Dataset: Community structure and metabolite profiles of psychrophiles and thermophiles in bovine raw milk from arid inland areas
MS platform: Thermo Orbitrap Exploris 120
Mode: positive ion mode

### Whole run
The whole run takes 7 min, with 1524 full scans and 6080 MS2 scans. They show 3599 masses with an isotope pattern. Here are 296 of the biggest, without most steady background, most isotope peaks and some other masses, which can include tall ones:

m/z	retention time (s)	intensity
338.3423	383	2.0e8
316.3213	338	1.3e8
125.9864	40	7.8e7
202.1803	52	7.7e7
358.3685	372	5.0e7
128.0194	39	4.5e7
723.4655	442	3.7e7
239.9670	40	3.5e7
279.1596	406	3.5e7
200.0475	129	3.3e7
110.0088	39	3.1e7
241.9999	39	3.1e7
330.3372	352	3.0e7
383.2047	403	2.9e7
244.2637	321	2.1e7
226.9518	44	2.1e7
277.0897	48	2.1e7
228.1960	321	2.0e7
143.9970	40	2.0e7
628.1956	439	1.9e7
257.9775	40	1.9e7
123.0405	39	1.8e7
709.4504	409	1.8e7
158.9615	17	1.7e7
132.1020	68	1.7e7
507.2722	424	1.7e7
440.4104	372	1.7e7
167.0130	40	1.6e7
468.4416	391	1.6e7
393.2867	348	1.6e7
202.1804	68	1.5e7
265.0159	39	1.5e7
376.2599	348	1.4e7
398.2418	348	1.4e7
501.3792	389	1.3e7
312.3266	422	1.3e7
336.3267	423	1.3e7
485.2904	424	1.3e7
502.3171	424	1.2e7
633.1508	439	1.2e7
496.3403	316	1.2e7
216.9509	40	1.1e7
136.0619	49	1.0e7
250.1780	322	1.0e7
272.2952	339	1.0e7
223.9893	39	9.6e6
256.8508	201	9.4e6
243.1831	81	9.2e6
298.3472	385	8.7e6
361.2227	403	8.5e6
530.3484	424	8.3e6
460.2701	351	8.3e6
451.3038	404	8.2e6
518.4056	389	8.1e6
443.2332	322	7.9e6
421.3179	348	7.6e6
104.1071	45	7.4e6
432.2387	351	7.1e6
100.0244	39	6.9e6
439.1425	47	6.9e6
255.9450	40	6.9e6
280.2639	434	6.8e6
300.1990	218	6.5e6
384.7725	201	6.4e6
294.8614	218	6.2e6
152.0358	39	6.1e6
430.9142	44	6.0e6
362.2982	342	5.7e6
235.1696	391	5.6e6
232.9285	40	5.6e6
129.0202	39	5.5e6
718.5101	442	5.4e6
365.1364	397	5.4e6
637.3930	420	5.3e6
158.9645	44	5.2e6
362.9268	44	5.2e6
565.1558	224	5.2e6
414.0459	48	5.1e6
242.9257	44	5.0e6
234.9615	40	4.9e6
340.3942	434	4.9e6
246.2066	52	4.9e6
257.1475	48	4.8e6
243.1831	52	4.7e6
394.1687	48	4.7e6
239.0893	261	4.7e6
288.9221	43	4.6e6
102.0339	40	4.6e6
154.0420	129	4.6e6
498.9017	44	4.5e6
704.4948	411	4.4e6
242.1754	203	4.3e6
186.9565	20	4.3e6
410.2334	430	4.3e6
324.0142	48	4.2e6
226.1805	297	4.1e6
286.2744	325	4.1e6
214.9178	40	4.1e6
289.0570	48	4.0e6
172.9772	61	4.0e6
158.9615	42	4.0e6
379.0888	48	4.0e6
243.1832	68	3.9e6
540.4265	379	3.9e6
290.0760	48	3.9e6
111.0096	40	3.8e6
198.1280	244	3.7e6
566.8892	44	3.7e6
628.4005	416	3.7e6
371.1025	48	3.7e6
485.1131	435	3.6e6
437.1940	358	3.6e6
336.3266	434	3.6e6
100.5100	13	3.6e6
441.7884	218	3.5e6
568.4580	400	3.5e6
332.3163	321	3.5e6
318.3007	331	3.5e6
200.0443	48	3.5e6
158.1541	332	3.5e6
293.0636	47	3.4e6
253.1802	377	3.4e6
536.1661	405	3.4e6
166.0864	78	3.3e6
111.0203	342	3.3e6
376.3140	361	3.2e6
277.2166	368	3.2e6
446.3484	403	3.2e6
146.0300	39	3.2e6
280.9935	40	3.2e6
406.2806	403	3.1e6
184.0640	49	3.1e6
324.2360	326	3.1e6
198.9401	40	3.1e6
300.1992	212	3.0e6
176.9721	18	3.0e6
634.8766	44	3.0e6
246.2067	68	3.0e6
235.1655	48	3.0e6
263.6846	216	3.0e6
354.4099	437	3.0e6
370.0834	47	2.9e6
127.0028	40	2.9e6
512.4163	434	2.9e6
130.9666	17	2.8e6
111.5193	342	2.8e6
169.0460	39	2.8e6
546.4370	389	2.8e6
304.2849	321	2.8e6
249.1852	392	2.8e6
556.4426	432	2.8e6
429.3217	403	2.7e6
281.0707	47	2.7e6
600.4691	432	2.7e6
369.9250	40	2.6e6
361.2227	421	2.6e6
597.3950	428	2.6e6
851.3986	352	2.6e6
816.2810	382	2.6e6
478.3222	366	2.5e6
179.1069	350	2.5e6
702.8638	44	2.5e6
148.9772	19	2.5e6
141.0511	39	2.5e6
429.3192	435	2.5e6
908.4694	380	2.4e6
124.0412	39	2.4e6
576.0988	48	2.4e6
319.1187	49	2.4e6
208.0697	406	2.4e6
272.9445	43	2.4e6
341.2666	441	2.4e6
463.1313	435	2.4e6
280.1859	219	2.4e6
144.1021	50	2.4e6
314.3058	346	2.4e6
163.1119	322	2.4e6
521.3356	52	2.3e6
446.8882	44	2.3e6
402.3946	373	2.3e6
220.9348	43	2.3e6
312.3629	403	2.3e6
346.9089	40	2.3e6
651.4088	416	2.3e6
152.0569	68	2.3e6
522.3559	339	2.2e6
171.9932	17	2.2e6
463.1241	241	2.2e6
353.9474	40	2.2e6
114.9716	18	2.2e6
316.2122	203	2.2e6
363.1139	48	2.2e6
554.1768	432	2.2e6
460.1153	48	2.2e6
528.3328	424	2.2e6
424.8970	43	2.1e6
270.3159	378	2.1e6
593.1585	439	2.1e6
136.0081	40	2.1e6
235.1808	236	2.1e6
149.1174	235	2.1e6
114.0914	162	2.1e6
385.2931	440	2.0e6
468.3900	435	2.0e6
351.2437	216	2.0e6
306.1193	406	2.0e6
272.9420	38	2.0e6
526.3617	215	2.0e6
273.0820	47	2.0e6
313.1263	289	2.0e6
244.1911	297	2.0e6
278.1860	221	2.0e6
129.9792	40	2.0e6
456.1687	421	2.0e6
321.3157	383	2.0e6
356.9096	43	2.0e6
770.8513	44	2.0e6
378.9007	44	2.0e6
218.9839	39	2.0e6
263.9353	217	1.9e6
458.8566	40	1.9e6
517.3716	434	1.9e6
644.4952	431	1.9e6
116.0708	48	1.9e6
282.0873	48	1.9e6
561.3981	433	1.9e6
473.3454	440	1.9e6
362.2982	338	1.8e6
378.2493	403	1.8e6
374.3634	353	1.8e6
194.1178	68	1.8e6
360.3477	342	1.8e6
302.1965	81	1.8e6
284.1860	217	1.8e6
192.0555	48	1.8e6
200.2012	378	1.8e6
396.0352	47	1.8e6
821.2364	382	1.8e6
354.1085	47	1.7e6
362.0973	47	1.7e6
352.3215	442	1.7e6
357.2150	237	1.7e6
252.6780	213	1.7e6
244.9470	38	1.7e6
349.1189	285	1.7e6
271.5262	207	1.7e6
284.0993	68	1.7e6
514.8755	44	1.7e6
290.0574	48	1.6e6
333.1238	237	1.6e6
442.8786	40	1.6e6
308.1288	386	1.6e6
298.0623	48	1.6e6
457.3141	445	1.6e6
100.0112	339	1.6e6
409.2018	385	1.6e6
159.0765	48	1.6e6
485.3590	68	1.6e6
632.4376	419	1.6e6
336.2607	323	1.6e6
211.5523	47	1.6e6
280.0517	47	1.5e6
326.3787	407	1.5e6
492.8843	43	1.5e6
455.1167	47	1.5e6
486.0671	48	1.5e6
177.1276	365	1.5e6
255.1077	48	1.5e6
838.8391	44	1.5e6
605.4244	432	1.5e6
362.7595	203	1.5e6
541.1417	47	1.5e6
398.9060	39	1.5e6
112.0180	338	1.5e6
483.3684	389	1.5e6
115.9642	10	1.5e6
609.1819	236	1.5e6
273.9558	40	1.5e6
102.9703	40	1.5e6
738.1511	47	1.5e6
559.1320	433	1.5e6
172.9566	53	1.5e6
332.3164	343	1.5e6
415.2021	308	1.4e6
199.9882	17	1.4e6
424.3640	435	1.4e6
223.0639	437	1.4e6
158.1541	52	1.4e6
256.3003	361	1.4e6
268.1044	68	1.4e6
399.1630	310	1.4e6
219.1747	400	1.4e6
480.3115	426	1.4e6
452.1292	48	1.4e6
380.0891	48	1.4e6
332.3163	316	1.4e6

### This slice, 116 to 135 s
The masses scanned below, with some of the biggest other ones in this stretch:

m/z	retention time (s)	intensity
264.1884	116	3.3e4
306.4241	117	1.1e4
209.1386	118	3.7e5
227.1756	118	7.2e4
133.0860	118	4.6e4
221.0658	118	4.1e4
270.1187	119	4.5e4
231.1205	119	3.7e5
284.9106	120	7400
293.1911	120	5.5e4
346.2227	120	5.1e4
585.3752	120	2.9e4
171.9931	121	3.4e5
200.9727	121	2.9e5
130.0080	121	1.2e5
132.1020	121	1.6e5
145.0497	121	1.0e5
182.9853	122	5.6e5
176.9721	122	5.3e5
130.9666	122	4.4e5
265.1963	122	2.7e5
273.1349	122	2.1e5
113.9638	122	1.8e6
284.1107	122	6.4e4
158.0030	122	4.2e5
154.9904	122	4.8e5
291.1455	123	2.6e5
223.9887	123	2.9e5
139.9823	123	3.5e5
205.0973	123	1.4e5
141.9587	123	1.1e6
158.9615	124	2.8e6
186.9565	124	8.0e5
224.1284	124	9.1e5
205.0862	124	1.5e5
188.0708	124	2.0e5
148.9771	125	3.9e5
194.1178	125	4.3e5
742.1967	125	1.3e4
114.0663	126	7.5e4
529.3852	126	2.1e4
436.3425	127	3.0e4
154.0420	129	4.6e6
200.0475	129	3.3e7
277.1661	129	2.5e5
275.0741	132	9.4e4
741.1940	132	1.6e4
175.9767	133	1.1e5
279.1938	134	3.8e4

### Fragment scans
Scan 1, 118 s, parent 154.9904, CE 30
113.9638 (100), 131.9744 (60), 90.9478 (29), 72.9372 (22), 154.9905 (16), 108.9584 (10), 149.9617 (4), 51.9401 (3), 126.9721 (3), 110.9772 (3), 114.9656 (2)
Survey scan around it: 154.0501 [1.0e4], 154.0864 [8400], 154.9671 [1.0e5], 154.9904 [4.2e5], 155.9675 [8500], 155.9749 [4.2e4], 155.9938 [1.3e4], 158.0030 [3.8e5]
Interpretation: Reads as inorganic or metal-containing ion. Confidence 0.80.

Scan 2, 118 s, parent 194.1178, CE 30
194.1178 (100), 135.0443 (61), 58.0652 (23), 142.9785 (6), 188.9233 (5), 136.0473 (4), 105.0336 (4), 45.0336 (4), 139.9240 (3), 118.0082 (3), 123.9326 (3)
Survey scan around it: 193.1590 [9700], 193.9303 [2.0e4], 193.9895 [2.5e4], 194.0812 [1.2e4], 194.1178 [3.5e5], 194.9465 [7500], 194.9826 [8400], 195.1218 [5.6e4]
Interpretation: C11H16NO2+; most likely C11H16NO2 as [M]+. No structure assigned. Confidence 0.74.
Ranked candidates for C11H16NO2 [M]+:
(4-carboxyphenyl)methyl-trimethylazanium, C[N+](C)(C)Cc1ccc(C(=O)O)cc1: 0.48
(3-carboxyphenyl)methyl-trimethylazanium, C[N+](C)(C)Cc1cccc(C(=O)O)c1: 0.03
not listed: 0.49
Fragment ions:
m/z 45.0336 C2H5O+
m/z 58.0652 C3H8N+
m/z 105.0336 C7H5O+
m/z 135.0443 C8H7O2+
m/z 194.1178 C11H16NO2+ precursor

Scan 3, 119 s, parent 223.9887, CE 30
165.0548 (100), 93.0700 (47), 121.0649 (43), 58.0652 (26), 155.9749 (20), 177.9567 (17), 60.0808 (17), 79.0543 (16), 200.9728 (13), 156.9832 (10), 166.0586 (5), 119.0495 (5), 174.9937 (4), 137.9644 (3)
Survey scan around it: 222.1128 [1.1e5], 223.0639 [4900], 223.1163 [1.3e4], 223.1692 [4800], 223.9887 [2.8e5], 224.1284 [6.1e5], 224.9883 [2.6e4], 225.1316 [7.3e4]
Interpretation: Not annotated. The spectrum may be mixed.

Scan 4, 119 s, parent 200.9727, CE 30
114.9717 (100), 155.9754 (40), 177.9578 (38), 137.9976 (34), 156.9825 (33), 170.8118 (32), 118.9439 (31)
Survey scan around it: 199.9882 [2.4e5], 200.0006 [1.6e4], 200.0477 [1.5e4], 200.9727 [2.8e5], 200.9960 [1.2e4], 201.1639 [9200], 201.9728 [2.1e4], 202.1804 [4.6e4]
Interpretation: Reads as inorganic or metal-containing ion. Confidence 0.80.

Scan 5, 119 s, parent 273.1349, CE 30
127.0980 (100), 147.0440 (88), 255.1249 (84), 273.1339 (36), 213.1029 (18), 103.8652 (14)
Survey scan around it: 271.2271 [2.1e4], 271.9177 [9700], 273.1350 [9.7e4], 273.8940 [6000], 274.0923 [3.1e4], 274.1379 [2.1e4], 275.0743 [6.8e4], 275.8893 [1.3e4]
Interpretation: Ion formula C14H17N4O2+; adduct and structure open. A better scan would help confirm this. Confidence 0.98.
Fragment ions:
m/z 127.0980 C5H11N4+
m/z 147.0440 C9H7O2+
m/z 213.1029 C13H13N2O+
m/z 255.1249 C14H15N4O+
m/z 273.1339 C14H17N4O2+ precursor

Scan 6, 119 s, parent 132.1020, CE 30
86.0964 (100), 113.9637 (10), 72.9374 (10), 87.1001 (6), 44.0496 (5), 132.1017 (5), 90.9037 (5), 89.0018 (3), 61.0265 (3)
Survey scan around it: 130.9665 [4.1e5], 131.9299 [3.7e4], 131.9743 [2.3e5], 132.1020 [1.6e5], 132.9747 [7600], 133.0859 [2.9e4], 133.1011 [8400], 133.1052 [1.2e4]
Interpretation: [M+H]+ of C6H13NO2; a weak lead is Isoleucine, CCC(C)C(N)C(=O)O or something close to it. Confidence 0.59. The spectrum may be mixed.
Fragment ions:
m/z 44.0496 C2H6N+
m/z 86.0964 C5H12N+
m/z 132.1017 C6H14NO2+ precursor

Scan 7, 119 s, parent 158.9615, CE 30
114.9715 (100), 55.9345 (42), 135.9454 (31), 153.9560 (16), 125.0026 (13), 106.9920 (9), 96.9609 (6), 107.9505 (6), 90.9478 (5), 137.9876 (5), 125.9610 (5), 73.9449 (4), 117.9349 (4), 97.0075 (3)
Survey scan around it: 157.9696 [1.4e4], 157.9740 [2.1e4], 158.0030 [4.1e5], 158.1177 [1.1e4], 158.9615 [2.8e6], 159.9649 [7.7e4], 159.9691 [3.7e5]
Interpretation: Reads as salt cluster ion. Confidence 0.80.

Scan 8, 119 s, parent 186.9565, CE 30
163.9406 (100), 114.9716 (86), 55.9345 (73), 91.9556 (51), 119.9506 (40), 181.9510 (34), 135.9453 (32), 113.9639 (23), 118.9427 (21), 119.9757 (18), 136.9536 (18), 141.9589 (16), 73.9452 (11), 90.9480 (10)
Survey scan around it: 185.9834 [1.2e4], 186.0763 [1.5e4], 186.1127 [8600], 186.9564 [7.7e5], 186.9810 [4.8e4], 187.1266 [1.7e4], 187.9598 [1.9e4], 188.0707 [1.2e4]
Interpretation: Reads as inorganic or metal-containing ion. Confidence 0.80.

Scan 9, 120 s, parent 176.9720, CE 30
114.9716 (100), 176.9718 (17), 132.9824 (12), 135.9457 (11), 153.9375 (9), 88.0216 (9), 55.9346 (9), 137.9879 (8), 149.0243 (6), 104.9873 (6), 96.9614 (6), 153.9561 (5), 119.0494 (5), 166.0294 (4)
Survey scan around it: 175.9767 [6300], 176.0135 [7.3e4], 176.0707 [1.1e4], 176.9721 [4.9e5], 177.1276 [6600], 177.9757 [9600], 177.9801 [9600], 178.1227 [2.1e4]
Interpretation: Reads as inorganic or metal-containing ion. Confidence 0.80.

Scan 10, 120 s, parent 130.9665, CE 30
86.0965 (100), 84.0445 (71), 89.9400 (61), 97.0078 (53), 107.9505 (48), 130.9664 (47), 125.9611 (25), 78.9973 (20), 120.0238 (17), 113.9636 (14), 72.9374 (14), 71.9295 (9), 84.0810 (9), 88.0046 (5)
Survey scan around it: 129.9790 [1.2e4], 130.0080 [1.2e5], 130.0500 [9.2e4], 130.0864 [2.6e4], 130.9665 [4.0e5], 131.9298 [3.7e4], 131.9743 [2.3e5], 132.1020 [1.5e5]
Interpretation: No confident match or formula.

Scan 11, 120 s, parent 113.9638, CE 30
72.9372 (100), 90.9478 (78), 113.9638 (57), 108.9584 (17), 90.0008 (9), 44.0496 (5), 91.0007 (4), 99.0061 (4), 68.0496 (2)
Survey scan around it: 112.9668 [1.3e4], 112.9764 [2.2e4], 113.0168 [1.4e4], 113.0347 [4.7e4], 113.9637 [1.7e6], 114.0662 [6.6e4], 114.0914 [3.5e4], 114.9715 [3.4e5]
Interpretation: Likely iron adduct ion: FeC2H4NO+. Confidence 0.97.

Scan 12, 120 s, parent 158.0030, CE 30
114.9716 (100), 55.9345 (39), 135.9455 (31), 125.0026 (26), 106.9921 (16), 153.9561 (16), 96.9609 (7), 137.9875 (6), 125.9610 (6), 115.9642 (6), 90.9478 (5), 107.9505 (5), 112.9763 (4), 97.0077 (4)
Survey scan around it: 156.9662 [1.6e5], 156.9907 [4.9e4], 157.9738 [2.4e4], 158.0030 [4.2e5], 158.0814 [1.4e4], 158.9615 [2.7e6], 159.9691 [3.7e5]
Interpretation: Reads as inorganic or metal-containing ion. Confidence 0.80.

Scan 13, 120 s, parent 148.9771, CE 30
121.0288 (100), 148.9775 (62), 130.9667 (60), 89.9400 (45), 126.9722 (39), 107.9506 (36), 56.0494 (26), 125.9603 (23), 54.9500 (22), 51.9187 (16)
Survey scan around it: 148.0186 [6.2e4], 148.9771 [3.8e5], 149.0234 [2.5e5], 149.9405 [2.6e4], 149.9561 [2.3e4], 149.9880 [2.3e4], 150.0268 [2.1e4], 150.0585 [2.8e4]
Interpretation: Likely iron adduct ion: FeC3H6N2Na+. Confidence 0.95.

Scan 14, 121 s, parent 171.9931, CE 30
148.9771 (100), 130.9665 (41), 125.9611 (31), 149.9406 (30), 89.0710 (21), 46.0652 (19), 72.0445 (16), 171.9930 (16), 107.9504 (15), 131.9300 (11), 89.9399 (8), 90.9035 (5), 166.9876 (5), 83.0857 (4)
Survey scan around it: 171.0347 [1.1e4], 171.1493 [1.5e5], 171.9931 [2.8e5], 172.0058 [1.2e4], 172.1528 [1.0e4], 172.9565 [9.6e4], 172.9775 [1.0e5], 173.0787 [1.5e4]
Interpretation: Reads as inorganic or metal-containing ion. Confidence 0.80.

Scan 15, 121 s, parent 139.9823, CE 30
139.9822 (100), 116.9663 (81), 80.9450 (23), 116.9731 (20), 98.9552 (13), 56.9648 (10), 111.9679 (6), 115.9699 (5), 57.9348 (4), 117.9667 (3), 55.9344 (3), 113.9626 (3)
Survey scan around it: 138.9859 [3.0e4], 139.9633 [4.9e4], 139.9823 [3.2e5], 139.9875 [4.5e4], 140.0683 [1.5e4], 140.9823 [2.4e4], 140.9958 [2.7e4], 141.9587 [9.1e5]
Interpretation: Reads as inorganic or metal-containing ion. Confidence 0.80.

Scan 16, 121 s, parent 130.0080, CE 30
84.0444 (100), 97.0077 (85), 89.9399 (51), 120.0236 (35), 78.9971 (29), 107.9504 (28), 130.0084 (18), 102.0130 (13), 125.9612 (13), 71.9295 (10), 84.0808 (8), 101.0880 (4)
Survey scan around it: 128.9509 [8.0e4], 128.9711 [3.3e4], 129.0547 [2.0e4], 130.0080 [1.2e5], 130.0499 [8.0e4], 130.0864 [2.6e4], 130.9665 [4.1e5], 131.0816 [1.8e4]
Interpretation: No annotation. The spectrum may be mixed.

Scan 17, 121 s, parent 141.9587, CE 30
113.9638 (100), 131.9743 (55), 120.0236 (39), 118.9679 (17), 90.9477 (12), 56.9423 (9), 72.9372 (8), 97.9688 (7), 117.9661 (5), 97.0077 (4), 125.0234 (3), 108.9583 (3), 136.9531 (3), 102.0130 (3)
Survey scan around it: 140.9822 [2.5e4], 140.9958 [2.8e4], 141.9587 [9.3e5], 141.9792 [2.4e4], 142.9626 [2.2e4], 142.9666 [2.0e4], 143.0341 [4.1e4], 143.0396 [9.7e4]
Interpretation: Reads as inorganic or metal-containing ion. Confidence 0.80.

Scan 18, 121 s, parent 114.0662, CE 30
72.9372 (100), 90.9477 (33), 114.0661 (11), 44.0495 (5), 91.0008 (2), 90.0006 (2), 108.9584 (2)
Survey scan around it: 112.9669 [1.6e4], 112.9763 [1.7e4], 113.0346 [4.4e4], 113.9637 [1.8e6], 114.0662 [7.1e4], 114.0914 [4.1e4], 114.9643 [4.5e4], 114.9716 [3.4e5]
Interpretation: Ion formula probably C4H8N3O+. Much of the strong signal is not assigned to this ion. The spectrum may be mixed.

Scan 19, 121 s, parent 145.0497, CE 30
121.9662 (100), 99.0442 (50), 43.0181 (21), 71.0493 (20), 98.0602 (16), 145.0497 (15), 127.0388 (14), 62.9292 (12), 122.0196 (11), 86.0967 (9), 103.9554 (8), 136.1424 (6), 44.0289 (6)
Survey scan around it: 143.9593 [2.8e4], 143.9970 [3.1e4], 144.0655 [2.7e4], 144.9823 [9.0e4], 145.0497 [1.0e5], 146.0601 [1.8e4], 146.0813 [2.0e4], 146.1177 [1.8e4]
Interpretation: Ion formula C6H9O4+; adduct and structure open. Much of the strong signal is not assigned to this ion. The spectrum may be mixed.

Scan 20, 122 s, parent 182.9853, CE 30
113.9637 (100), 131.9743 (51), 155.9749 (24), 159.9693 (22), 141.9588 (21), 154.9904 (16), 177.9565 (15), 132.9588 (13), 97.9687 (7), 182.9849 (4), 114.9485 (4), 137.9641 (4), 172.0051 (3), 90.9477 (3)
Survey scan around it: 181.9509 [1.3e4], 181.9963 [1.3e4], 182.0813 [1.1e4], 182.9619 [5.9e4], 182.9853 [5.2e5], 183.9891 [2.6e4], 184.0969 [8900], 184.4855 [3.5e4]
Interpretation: Reads as inorganic or metal-containing ion. Confidence 0.80.

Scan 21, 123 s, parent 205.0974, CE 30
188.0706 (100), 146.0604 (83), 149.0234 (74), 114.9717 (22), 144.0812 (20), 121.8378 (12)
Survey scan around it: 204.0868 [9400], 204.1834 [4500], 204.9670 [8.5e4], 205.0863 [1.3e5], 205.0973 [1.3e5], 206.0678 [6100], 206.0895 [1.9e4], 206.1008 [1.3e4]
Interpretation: Tentatively Tryptophan, NC(Cc1c[nH]c2ccccc12)C(=O)O (C11H12N2O2, [M+H]+). Confidence 0.59. The spectrum may be mixed.
Ranked candidates for C11H12N2O2 [M+H]+:
Tryptophan, NC(Cc1c[nH]c2ccccc12)C(=O)O: 0.59
2-(1H-indol-3-ylmethylamino)acetic acid, O=C(O)CNCc1c[nH]c2ccccc12: 0.03
not listed: 0.38
Fragment ions:
m/z 144.0812 C10H10N+
m/z 146.0604 C9H8NO+
m/z 188.0706 C11H10NO2+

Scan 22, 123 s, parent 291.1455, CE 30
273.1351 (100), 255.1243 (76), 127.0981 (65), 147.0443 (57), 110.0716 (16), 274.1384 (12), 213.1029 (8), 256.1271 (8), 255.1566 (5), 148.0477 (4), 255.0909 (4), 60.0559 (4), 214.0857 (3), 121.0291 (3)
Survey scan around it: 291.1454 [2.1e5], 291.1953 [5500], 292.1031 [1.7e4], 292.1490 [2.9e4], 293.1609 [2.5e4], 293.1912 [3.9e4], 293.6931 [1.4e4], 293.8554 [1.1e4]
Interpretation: Ion formula probably C14H19N4O3+. Confidence 0.74.
Fragment ions:
m/z 110.0716 C5H8N3+
m/z 127.0981 C5H11N4+
m/z 147.0443 C9H7O2+
m/z 213.1029 C13H13N2O+
m/z 255.1243 C14H15N4O+
m/z 273.1351 C14H17N4O2+

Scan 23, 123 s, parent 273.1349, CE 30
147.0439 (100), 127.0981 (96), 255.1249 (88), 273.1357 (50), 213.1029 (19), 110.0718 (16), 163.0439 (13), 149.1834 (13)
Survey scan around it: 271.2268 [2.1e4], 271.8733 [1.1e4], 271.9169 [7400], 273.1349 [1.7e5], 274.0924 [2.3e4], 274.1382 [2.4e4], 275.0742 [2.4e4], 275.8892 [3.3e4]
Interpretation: Elutes with scan 22, which has this ion among its fragments, so it may be a piece formed before the scan. From this scan alone: Ion formula C14H17N4O2+; adduct and structure open. Confidence 1.00. Likely class: Cinnamic acids and derivatives.
Fragment ions:
m/z 110.0718 C5H8N3+
m/z 127.0981 C5H11N4+
m/z 147.0439 C9H7O2+
m/z 213.1029 C13H13N2O+
m/z 255.1249 C14H15N4O+
m/z 273.1357 C14H17N4O2+ precursor

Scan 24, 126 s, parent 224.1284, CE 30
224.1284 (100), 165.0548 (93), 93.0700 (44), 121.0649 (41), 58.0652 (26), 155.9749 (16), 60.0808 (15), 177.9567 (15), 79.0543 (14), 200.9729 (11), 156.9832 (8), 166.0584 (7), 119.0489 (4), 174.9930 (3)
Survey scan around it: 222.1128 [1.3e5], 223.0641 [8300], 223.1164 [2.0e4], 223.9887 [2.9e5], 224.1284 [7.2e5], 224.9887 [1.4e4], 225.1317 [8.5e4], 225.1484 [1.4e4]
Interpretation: Ion formula C12H18NO3+; adduct and structure open. Confidence 1.00.
Fragment ions:
m/z 58.0652 C3H8N+
m/z 60.0808 C3H10N+
m/z 79.0543 C6H7+
m/z 93.0700 C7H9+
m/z 121.0649 C8H9O+
m/z 165.0548 C9H9O3+
m/z 224.1284 C12H18NO3+ precursor

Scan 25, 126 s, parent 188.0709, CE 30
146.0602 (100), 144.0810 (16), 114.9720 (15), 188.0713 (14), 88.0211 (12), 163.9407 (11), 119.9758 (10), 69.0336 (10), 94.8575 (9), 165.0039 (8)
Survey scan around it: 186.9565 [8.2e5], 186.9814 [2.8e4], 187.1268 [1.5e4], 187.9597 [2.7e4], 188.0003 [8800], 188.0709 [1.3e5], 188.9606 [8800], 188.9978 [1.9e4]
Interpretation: Comes out with scan 21, and the two masses fit one molecule, C11H12N2O2, as [M+H]+ there and [M+H-NH3]+ here. That would make the ion C11H10NO2+.
Fragment ions:
m/z 69.0336 C4H5O+
m/z 144.0810 C10H10N+
m/z 146.0602 C9H8NO+
m/z 188.0713 C11H10NO2+ precursor

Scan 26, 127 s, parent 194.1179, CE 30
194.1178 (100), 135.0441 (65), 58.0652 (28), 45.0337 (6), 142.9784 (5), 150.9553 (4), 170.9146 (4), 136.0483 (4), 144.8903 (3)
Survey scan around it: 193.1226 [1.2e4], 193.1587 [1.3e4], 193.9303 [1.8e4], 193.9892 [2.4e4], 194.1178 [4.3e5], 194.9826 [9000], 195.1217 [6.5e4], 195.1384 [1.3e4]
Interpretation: Ion formula C11H16NO2+; adduct and structure open. Confidence 0.98.
Ranked candidates for C11H15NO2 [M+H]+:
1,3-Benzodioxolylbutanamine, CCC(N)Cc1ccc2c(c1)OCO2: 0.14
not listed: 0.86
Fragment ions:
m/z 45.0337 C2H5O+
m/z 58.0652 C3H8N+
m/z 135.0441 C8H7O2+
m/z 194.1178 C11H16NO2+ precursor

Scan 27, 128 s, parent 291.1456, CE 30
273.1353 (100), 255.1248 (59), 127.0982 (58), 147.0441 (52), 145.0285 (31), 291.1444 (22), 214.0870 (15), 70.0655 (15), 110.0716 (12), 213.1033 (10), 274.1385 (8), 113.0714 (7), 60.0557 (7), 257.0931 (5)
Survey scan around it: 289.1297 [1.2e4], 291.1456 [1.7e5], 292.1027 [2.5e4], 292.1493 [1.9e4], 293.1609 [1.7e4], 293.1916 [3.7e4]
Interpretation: Ion formula probably C14H19N4O3+. Confidence 0.74.
Fragment ions:
m/z 70.0655 C4H8N+
m/z 110.0716 C5H8N3+
m/z 113.0714 C5H9N2O+
m/z 127.0982 C5H11N4+
m/z 145.0285 C9H5O2+
m/z 147.0441 C9H7O2+
m/z 213.1033 C13H13N2O+
m/z 214.0870 C13H12NO2+
m/z 255.1248 C14H15N4O+
m/z 273.1353 C14H17N4O2+
m/z 291.1444 C14H19N4O3+ precursor

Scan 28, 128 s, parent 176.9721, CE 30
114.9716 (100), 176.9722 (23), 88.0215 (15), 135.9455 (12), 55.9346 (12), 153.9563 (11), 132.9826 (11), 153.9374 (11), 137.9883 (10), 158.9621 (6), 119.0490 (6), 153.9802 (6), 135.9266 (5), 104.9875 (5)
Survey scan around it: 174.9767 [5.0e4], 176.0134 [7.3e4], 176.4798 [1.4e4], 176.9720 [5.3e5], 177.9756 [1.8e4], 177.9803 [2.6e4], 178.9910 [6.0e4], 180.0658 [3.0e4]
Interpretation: Reads as inorganic or metal-containing ion. Confidence 0.80.

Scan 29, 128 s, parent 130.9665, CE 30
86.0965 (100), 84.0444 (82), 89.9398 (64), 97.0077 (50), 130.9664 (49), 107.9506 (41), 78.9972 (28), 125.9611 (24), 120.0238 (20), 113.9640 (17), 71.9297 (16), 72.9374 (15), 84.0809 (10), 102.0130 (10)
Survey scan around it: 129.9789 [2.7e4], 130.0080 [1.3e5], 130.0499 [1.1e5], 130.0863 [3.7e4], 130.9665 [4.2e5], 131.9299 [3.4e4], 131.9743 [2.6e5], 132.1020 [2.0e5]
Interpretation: Unassigned.

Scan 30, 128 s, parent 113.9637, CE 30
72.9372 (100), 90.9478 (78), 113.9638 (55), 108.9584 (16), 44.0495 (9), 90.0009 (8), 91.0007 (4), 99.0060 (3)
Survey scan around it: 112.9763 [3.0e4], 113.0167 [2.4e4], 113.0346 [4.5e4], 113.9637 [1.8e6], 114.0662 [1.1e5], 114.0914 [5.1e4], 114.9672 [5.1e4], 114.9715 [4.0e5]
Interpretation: Likely iron adduct ion: FeC2H4NO+. Confidence 0.97.

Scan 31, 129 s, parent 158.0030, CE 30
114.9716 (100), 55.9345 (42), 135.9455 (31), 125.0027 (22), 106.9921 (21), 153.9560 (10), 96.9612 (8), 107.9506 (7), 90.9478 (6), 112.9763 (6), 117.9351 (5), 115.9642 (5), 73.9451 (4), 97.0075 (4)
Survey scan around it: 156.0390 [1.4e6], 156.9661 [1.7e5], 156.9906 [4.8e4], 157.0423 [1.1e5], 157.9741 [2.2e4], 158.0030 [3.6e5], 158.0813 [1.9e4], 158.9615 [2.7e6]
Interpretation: Reads as inorganic or metal-containing ion. Confidence 0.80.

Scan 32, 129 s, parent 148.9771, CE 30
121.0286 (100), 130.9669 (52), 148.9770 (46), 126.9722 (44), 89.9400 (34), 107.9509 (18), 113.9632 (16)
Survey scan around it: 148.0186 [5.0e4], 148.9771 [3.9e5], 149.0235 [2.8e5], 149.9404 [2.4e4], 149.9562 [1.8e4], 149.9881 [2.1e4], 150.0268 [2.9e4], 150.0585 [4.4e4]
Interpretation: Likely iron adduct ion: FeC3H6N2Na+. Confidence 0.95.

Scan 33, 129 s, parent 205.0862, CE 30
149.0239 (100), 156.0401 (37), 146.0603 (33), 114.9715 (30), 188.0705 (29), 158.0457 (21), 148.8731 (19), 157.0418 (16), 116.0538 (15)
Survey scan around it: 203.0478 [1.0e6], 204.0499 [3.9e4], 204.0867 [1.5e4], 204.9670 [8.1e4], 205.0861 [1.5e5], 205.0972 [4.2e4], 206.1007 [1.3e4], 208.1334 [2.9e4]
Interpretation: Ion formula probably C12H13O3+. Much of the strong signal is not assigned to this ion.

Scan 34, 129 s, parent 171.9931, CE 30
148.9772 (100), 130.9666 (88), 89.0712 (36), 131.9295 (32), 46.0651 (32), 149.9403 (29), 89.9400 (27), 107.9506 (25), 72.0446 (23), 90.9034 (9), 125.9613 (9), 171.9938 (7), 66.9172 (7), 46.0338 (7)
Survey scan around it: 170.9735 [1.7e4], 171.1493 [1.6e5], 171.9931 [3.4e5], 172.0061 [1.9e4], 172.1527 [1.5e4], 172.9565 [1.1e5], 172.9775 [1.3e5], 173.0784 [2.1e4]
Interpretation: Reads as inorganic or metal-containing ion. Confidence 0.80.

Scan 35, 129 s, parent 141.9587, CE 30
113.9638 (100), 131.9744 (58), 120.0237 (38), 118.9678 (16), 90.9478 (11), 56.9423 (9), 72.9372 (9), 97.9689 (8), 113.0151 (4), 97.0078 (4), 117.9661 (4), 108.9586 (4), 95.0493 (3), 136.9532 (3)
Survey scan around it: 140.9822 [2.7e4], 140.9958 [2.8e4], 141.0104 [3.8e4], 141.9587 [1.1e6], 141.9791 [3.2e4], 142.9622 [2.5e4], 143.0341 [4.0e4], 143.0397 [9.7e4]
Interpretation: Reads as inorganic or metal-containing ion. Confidence 0.80.

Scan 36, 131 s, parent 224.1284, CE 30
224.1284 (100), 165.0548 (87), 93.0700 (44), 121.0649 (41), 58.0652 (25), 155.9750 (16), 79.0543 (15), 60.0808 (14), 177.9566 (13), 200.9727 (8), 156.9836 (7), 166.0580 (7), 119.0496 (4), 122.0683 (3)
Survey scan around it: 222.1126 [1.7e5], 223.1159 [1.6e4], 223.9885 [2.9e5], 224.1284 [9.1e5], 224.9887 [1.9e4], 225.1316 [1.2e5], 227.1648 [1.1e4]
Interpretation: Ion formula C12H18NO3+; adduct and structure open. Confidence 1.00.
Fragment ions:
m/z 58.0652 C3H8N+
m/z 60.0808 C3H10N+
m/z 79.0543 C6H7+
m/z 93.0700 C7H9+
m/z 119.0496 C8H7O+
m/z 121.0649 C8H9O+
m/z 165.0548 C9H9O3+
m/z 224.1284 C12H18NO3+ precursor

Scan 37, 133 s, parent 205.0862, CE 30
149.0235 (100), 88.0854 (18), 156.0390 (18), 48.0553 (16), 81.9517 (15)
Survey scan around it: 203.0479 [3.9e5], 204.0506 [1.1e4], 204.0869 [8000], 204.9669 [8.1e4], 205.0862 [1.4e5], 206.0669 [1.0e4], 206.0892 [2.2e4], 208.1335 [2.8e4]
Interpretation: Ion formula C12H13O3+; adduct and structure open. Confidence 0.92.
Ranked candidates for C12H14O4 [M+H-H2O]+:
Monobutyl phthalate, CCCCOC(=O)c1ccccc1C(=O)O: 0.11
not listed: 0.89
Fragment ions:
m/z 149.0235 C8H5O3+

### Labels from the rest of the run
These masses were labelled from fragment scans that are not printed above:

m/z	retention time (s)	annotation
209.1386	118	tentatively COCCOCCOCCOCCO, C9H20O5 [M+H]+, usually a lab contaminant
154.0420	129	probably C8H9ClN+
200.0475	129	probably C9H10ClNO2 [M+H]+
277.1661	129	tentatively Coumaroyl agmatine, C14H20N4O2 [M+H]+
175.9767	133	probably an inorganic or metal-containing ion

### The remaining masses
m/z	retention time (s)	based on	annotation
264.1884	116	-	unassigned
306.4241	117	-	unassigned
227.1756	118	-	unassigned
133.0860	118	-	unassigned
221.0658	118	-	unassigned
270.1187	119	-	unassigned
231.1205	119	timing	probably [M+Na]+ of the molecule that gives 209.1386 (tentatively COCCOCCOCCOCCO), usually a lab contaminant
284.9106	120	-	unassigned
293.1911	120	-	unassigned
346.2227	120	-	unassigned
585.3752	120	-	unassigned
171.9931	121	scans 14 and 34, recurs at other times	probably an inorganic or metal-containing ion (perhaps background, or a peak's tail)
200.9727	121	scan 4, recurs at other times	probably an inorganic or metal-containing ion (perhaps background, or a peak's tail)
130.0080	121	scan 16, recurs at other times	unassigned (perhaps background, or a peak's tail)
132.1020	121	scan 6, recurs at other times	tentatively Isoleucine or an isomer, C6H13NO2 [M+H]+ (the spectrum may be mixed) (perhaps background, or a peak's tail)
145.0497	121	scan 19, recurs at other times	probably C6H9O4+ (the spectrum may be mixed) (perhaps background, or a peak's tail)
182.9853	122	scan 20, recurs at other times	probably an inorganic or metal-containing ion (perhaps background, or a peak's tail)
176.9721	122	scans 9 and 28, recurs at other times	probably an inorganic or metal-containing ion (perhaps background, or a peak's tail)
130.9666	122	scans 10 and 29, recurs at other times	unassigned (perhaps background, or a peak's tail)
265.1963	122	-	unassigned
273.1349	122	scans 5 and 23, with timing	C14H17N4O2+, probably an in-source fragment of the molecule that gives 291.1455 (tentatively C14H19N4O3+)
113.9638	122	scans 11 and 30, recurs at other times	probably an iron adduct ion (perhaps background, or a peak's tail)
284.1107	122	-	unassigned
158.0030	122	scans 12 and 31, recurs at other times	probably an inorganic or metal-containing ion (perhaps background, or a peak's tail)
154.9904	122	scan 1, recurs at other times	probably an inorganic or metal-containing ion (perhaps background, or a peak's tail)
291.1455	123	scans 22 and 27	tentatively C14H19N4O3+
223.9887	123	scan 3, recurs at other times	unassigned (perhaps background, or a peak's tail)
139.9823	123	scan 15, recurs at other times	probably an inorganic or metal-containing ion (perhaps background, or a peak's tail)
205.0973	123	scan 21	tentatively Tryptophan, C11H12N2O2 [M+H]+ (the spectrum may be mixed)
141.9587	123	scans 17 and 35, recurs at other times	probably an inorganic or metal-containing ion (perhaps background, or a peak's tail)
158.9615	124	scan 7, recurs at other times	probably a salt cluster ion (perhaps background, or a peak's tail)
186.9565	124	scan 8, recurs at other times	probably an inorganic or metal-containing ion (perhaps background, or a peak's tail)
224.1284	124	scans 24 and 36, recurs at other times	C12H18NO3+ (perhaps background, or a peak's tail)
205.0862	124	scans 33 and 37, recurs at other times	tentatively C12H13O3+ (the spectrum may be mixed) (perhaps background, or a peak's tail)
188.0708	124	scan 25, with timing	probably [M+H-NH3]+ of the molecule that gives 205.0973 (tentatively Tryptophan)
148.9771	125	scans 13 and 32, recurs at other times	probably an iron adduct ion (perhaps background, or a peak's tail)
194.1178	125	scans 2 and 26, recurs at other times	probably C11H16NO2 [M]+ (perhaps background, or a peak's tail)
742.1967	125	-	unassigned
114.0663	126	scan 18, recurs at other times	tentatively C4H8N3O+ (the spectrum may be mixed) (perhaps background, or a peak's tail)
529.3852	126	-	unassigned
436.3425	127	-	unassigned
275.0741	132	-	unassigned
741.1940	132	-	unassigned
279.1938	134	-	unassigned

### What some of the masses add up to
- At 118 s, 2 masses probably come from one molecule, tentatively COCCOCCOCCOCCO (C9H20O5), usually a lab contaminant: 209.1386 [M+H]+ and 231.1205 [M+Na]+.
- At 123 s, 2 masses probably come from one molecule, tentatively Tryptophan (C11H12N2O2): 205.0973 [M+H]+ and 188.0708 [M+H-NH3]+.